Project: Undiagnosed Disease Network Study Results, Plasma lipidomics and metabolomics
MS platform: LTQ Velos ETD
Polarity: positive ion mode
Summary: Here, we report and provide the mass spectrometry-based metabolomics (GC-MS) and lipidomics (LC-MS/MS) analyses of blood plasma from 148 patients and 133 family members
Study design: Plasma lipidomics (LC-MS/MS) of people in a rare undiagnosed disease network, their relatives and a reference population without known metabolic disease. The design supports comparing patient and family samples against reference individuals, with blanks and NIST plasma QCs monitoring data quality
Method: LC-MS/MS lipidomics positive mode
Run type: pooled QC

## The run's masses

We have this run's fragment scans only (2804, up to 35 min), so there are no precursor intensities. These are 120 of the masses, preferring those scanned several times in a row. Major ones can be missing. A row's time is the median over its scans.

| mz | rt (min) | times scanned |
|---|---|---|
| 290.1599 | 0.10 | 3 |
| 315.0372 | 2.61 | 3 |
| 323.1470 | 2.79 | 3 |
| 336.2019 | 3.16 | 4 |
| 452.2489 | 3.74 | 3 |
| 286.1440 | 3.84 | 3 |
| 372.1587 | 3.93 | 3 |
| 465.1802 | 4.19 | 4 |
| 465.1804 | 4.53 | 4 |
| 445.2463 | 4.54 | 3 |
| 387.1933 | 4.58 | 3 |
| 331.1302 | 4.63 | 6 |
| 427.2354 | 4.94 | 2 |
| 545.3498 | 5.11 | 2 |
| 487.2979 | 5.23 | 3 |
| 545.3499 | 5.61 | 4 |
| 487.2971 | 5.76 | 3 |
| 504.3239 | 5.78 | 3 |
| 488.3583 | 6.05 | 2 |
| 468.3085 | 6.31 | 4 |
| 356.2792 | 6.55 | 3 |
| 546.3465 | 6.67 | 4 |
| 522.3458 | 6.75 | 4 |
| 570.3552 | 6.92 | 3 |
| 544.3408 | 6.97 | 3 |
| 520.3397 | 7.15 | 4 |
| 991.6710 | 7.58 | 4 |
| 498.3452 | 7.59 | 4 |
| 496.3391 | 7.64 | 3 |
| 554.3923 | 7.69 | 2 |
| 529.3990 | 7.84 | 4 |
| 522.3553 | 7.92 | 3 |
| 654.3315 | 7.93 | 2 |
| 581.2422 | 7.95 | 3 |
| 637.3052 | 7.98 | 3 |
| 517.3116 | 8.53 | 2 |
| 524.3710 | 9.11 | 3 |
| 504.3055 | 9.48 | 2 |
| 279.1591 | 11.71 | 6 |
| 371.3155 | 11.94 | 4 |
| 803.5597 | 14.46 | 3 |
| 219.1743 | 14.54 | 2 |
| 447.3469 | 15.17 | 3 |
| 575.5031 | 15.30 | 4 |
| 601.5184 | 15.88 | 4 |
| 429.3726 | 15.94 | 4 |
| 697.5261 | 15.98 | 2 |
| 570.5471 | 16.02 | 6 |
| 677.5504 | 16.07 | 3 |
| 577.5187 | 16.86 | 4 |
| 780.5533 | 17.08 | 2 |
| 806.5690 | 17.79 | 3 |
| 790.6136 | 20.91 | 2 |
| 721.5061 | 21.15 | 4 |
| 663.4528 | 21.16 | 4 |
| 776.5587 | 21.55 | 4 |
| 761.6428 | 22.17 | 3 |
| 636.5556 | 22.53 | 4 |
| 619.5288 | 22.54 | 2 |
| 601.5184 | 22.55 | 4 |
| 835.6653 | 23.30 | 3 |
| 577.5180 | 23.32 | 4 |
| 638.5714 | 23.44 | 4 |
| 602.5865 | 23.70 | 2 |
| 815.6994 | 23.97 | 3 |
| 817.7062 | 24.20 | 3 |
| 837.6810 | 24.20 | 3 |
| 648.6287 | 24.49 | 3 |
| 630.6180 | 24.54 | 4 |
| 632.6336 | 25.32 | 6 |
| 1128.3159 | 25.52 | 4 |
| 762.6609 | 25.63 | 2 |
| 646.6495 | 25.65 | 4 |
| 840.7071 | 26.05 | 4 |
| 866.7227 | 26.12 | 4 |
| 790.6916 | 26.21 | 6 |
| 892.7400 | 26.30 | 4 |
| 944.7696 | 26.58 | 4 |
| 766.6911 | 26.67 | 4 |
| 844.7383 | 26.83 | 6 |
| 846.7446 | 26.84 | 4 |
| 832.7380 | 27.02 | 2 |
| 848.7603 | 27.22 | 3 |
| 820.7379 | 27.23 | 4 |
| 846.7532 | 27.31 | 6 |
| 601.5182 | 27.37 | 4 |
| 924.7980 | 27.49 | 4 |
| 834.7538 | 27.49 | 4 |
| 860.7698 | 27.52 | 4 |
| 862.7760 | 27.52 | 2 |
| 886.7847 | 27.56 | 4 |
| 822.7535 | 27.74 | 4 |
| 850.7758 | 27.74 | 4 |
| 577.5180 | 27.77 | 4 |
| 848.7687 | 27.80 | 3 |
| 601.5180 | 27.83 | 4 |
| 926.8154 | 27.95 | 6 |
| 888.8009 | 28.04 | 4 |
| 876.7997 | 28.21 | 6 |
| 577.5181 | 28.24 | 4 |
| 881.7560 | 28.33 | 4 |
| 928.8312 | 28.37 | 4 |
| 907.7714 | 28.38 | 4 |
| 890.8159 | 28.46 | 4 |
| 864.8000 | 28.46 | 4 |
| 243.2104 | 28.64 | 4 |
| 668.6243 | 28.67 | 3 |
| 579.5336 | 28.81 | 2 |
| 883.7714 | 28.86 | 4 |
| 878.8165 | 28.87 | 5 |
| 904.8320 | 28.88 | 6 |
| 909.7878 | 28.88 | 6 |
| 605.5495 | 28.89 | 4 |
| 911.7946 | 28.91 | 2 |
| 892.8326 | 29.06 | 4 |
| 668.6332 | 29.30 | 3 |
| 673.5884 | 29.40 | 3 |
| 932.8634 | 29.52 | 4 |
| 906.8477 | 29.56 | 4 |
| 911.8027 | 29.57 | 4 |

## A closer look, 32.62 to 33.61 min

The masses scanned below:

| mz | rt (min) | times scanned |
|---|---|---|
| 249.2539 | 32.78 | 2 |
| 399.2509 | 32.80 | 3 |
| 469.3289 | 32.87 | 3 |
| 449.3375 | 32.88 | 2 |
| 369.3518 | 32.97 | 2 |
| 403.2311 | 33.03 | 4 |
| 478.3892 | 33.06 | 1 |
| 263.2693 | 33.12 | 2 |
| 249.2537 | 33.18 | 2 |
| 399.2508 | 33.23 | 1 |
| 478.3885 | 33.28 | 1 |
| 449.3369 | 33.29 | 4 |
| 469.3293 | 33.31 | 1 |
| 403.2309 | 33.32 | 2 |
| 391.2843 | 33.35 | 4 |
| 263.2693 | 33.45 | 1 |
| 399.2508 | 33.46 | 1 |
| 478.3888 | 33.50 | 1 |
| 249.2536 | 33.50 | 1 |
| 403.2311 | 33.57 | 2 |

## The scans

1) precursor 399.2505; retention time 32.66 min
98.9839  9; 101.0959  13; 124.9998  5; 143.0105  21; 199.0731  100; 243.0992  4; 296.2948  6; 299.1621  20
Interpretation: [M+H]+ of C18H39O7P. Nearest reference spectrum Tri(butoxyethyl)phosphate, CCCCOCCOP(=O)(OCCOCCCC)OCCOCCCC; the fit is partial, so an isomer is as likely.
Assigned peaks: 98.9839: H4O4P+ | 101.0959: C6H13O+ | 124.9998: C2H6O4P+ | 143.0105: C2H8O5P+ | 199.0731: C6H16O5P+ | 243.0992: C8H20O6P+ | 299.1621: C12H28O6P+

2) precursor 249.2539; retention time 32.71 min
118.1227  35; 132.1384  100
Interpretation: Low-mass fragments fit 132.1384 C7H18NO+, 118.1227 C6H16NO+. No formula scored well. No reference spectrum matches.

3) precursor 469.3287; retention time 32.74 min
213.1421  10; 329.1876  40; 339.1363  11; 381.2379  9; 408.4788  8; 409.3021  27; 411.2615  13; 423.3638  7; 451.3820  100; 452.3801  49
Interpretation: Ion formula probably C28H46NaO4+. This ion alone may not settle the call.

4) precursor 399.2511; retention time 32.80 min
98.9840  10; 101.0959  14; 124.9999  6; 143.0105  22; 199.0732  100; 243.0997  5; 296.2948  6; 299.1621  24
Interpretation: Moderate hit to Tri(butoxyethyl)phosphate, CCCCOCCOP(=O)(OCCOCCCC)OCCOCCCC; C18H39O7P as [M+H]+. The formula is firmer than the structure.
Assigned peaks: 98.9840: H4O4P+ | 101.0959: C6H13O+ | 124.9999: C2H6O4P+ | 143.0105: C2H8O5P+ | 199.0732: C6H16O5P+ | 243.0997: C8H20O6P+ | 299.1621: C12H28O6P+

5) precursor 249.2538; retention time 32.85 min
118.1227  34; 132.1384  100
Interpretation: Low-mass fragments fit 132.1384 C7H18NO+, 118.1227 C6H16NO+. No formula scored well. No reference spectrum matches.

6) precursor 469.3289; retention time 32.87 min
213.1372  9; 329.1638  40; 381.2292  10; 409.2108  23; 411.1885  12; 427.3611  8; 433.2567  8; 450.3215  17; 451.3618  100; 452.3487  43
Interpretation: Ion formula probably C28H46NaO4+. This ion alone may not settle the call.

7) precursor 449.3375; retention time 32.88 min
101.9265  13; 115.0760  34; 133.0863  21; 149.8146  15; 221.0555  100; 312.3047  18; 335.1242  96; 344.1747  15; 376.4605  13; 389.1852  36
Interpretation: Ion formula probably C26H45N2O4+.

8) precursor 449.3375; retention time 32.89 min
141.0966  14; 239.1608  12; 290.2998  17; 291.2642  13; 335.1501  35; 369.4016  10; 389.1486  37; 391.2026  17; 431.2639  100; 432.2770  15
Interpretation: Ion formula probably C26H45N2O4+. A better scan would help confirm this. Some main peaks are unassigned, so the spectrum may be mixed.

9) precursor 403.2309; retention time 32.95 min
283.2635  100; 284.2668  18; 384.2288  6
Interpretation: Ion formula probably C20H35O8+. A better scan would help confirm this. Confidence 0.71.

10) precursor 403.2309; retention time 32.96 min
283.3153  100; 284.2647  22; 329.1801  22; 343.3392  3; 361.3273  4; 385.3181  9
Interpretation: Ion formula probably C20H35O8+. A better scan would help confirm this. Some main peaks are unassigned, so the spectrum may be mixed.

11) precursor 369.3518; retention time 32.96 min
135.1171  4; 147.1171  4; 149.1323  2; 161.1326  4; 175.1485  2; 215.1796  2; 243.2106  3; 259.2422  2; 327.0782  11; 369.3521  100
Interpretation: The ion is C27H45+. Confidence 1.00.
Assigned peaks: 135.1171: C10H15+ | 147.1171: C11H15+ | 149.1323: C11H17+ | 161.1326: C12H17+ | 175.1485: C13H19+ | 215.1796: C16H23+ | 243.2106: C18H27+ | 259.2422: C19H31+ | 369.3521: C27H45+ precursor

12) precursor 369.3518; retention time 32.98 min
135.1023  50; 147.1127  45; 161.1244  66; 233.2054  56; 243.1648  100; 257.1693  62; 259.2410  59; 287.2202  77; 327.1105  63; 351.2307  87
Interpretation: The ion is C27H45+. A better scan would help confirm this. Some main peaks are unassigned, so the spectrum may be mixed.

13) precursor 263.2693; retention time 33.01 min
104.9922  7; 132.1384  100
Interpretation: Ion formula probably C14H35N2O2+. Confidence 0.74.
Assigned peaks: 132.1384: C7H18NO+

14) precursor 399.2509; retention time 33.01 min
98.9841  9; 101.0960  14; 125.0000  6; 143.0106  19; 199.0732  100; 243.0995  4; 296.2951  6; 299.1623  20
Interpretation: C18H39O7P, [M+H]+: Tri(butoxyethyl)phosphate or an isomer (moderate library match). CCCCOCCOP(=O)(OCCOCCCC)OCCOCCCC.
Assigned peaks: 98.9841: H4O4P+ | 101.0960: C6H13O+ | 125.0000: C2H6O4P+ | 143.0106: C2H8O5P+ | 199.0732: C6H16O5P+ | 243.0995: C8H20O6P+ | 299.1623: C12H28O6P+

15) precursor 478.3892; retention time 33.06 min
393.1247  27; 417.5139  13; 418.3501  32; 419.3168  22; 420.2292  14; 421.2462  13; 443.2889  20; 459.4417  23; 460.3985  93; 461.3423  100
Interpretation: Ion formula probably C29H52NO4+. A better scan would help confirm this. Some main peaks are unassigned, so the spectrum may be mixed.

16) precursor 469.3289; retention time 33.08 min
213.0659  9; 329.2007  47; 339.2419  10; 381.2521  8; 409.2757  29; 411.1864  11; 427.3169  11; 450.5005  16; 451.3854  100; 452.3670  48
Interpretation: Ion formula probably C28H46NaO4+. This ion alone may not settle the call.

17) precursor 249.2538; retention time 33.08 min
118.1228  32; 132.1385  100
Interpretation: Low-mass fragments fit 132.1385 C7H18NO+, 118.1228 C6H16NO+. No formula scored well. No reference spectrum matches.

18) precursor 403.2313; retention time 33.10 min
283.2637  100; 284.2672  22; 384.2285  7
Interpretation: Ion formula probably C20H35O8+. A better scan would help confirm this. Confidence 0.58.

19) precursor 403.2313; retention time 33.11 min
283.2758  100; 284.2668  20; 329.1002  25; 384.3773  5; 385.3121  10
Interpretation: Ion formula probably C20H35O8+. A better scan would help confirm this. Some main peaks are unassigned, so the spectrum may be mixed.

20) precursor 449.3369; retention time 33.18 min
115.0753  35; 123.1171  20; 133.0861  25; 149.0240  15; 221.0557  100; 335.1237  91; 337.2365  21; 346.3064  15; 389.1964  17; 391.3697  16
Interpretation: Ion formula probably C26H45N2O4+.

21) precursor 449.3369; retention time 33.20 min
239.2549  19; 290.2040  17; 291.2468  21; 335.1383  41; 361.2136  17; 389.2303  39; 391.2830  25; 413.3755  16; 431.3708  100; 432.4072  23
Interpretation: Ion formula probably C26H45N2O4+. A better scan would help confirm this. Some main peaks are unassigned, so the spectrum may be mixed.

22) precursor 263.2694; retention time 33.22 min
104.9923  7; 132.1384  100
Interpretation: Ion formula probably C14H35N2O2+. Confidence 0.74.
Assigned peaks: 132.1384: C7H18NO+

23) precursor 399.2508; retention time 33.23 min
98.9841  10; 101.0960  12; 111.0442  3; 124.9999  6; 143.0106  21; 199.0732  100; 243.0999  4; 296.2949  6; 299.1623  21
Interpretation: C18H39O7P, [M+H]+: Tri(butoxyethyl)phosphate or an isomer (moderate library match). CCCCOCCOP(=O)(OCCOCCCC)OCCOCCCC.
Assigned peaks: 98.9841: H4O4P+ | 101.0960: C6H13O+ | 124.9999: C2H6O4P+ | 143.0106: C2H8O5P+ | 199.0732: C6H16O5P+ | 243.0999: C8H20O6P+ | 299.1623: C12H28O6P+

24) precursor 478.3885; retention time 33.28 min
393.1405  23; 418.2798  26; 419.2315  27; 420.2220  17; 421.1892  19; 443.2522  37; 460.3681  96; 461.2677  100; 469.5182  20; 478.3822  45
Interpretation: Ion formula probably C29H52NO4+. A better scan would help confirm this. Some main peaks are unassigned, so the spectrum may be mixed.

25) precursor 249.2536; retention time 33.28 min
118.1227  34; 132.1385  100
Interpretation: Low-mass fragments fit 132.1385 C7H18NO+, 118.1227 C6H16NO+. No formula scored well. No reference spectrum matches.

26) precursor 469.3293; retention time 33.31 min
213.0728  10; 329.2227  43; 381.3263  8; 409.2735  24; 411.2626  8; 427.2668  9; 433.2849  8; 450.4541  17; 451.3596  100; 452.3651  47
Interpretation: Ion formula probably C28H46NaO4+. This ion alone may not settle the call.

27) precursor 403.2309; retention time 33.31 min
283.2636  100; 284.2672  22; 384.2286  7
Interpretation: Ion formula probably C20H35O8+. A better scan would help confirm this. Confidence 0.63.

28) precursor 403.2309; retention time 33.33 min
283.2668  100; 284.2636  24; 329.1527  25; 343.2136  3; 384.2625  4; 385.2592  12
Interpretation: Ion formula probably C20H35O8+. A better scan would help confirm this. Some main peaks are unassigned, so the spectrum may be mixed.

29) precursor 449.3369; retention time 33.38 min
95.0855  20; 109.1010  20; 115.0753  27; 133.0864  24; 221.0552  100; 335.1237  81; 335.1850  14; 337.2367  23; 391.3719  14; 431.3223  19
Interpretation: Ion formula probably C26H45N2O4+.

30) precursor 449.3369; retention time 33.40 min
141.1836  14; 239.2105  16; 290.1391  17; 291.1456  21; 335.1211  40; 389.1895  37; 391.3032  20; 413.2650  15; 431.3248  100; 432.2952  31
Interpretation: Ion formula probably C26H45N2O4+.

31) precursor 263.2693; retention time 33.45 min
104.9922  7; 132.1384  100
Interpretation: Ion formula probably C14H35N2O2+. Confidence 0.74.
Assigned peaks: 132.1384: C7H18NO+

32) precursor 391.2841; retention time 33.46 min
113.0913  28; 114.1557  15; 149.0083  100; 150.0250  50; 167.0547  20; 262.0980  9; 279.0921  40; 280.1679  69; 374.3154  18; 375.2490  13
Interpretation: Ion formula probably C24H39O4+. Some main peaks are unassigned, so the spectrum may be mixed.

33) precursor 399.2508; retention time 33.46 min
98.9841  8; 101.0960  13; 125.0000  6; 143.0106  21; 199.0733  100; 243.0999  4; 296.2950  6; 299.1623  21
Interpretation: Tentative: Tri(butoxyethyl)phosphate (C18H39O7P, [M+H]+), CCCCOCCOP(=O)(OCCOCCCC)OCCOCCCC, or a close isomer.
Assigned peaks: 98.9841: H4O4P+ | 101.0960: C6H13O+ | 125.0000: C2H6O4P+ | 143.0106: C2H8O5P+ | 199.0733: C6H16O5P+ | 243.0999: C8H20O6P+ | 299.1623: C12H28O6P+

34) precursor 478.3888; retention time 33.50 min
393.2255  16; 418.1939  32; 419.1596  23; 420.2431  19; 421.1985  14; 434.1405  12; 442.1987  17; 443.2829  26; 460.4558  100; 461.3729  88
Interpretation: Ion formula probably C29H52NO4+. Some main peaks are unassigned, so the spectrum may be mixed.

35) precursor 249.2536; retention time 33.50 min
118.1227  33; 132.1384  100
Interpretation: Low-mass fragments fit 132.1384 C7H18NO+, 118.1227 C6H16NO+. No formula scored well. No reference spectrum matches.

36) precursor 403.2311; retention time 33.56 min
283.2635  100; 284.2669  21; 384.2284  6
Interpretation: Ion formula probably C20H35O8+. A better scan would help confirm this. Confidence 0.89.

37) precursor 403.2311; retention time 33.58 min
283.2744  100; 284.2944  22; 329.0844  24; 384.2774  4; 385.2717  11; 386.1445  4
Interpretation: Ion formula probably C20H35O8+. A better scan would help confirm this. Some main peaks are unassigned, so the spectrum may be mixed.

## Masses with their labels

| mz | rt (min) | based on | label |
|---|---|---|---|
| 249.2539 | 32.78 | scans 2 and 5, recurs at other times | unknown (perhaps background, or a peak's tail) |
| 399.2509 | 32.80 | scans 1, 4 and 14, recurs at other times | tentatively Tri(butoxyethyl)phosphate or an isomer, C18H39O7P [M+H]+, usually a lab contaminant (perhaps background, or a peak's tail) |
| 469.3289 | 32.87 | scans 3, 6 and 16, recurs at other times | tentatively C28H46NaO4+ (perhaps background, or a peak's tail) |
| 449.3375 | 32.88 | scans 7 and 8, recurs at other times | tentatively C26H45N2O4+ (perhaps background, or a peak's tail) |
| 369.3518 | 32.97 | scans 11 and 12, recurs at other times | C27H45+ (perhaps background, or a peak's tail) |
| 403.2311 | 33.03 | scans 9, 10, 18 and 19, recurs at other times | tentatively C20H35O8+ (perhaps background, or a peak's tail) |
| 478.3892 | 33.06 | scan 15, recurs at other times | tentatively C29H52NO4+ (the spectrum may be mixed) (perhaps background, or a peak's tail) |
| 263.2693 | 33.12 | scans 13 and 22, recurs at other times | tentatively C14H35N2O2+ (perhaps background, or a peak's tail) |
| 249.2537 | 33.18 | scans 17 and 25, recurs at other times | unknown (perhaps background, or a peak's tail) |
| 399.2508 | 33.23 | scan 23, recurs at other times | tentatively Tri(butoxyethyl)phosphate or an isomer, C18H39O7P [M+H]+, usually a lab contaminant (perhaps background, or a peak's tail) |
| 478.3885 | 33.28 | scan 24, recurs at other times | tentatively C29H52NO4+ (the spectrum may be mixed) (perhaps background, or a peak's tail) |
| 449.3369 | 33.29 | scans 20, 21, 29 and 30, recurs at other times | tentatively C26H45N2O4+ (perhaps background, or a peak's tail) |
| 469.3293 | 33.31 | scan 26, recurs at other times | tentatively C28H46NaO4+ (perhaps background, or a peak's tail) |
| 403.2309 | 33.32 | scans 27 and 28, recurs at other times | tentatively C20H35O8+ (perhaps background, or a peak's tail) |
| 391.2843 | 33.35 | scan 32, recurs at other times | tentatively C24H39O4+ (the spectrum may be mixed) (perhaps background, or a peak's tail) |
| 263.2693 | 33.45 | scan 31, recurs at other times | tentatively C14H35N2O2+ (perhaps background, or a peak's tail) |
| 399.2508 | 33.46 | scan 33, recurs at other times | tentatively Tri(butoxyethyl)phosphate or an isomer, C18H39O7P [M+H]+, usually a lab contaminant (perhaps background, or a peak's tail) |
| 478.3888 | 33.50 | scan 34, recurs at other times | tentatively C29H52NO4+ (the spectrum may be mixed) (perhaps background, or a peak's tail) |
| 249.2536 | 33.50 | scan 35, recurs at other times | unknown (perhaps background, or a peak's tail) |
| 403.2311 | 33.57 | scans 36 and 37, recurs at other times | tentatively C20H35O8+ (perhaps background, or a peak's tail) |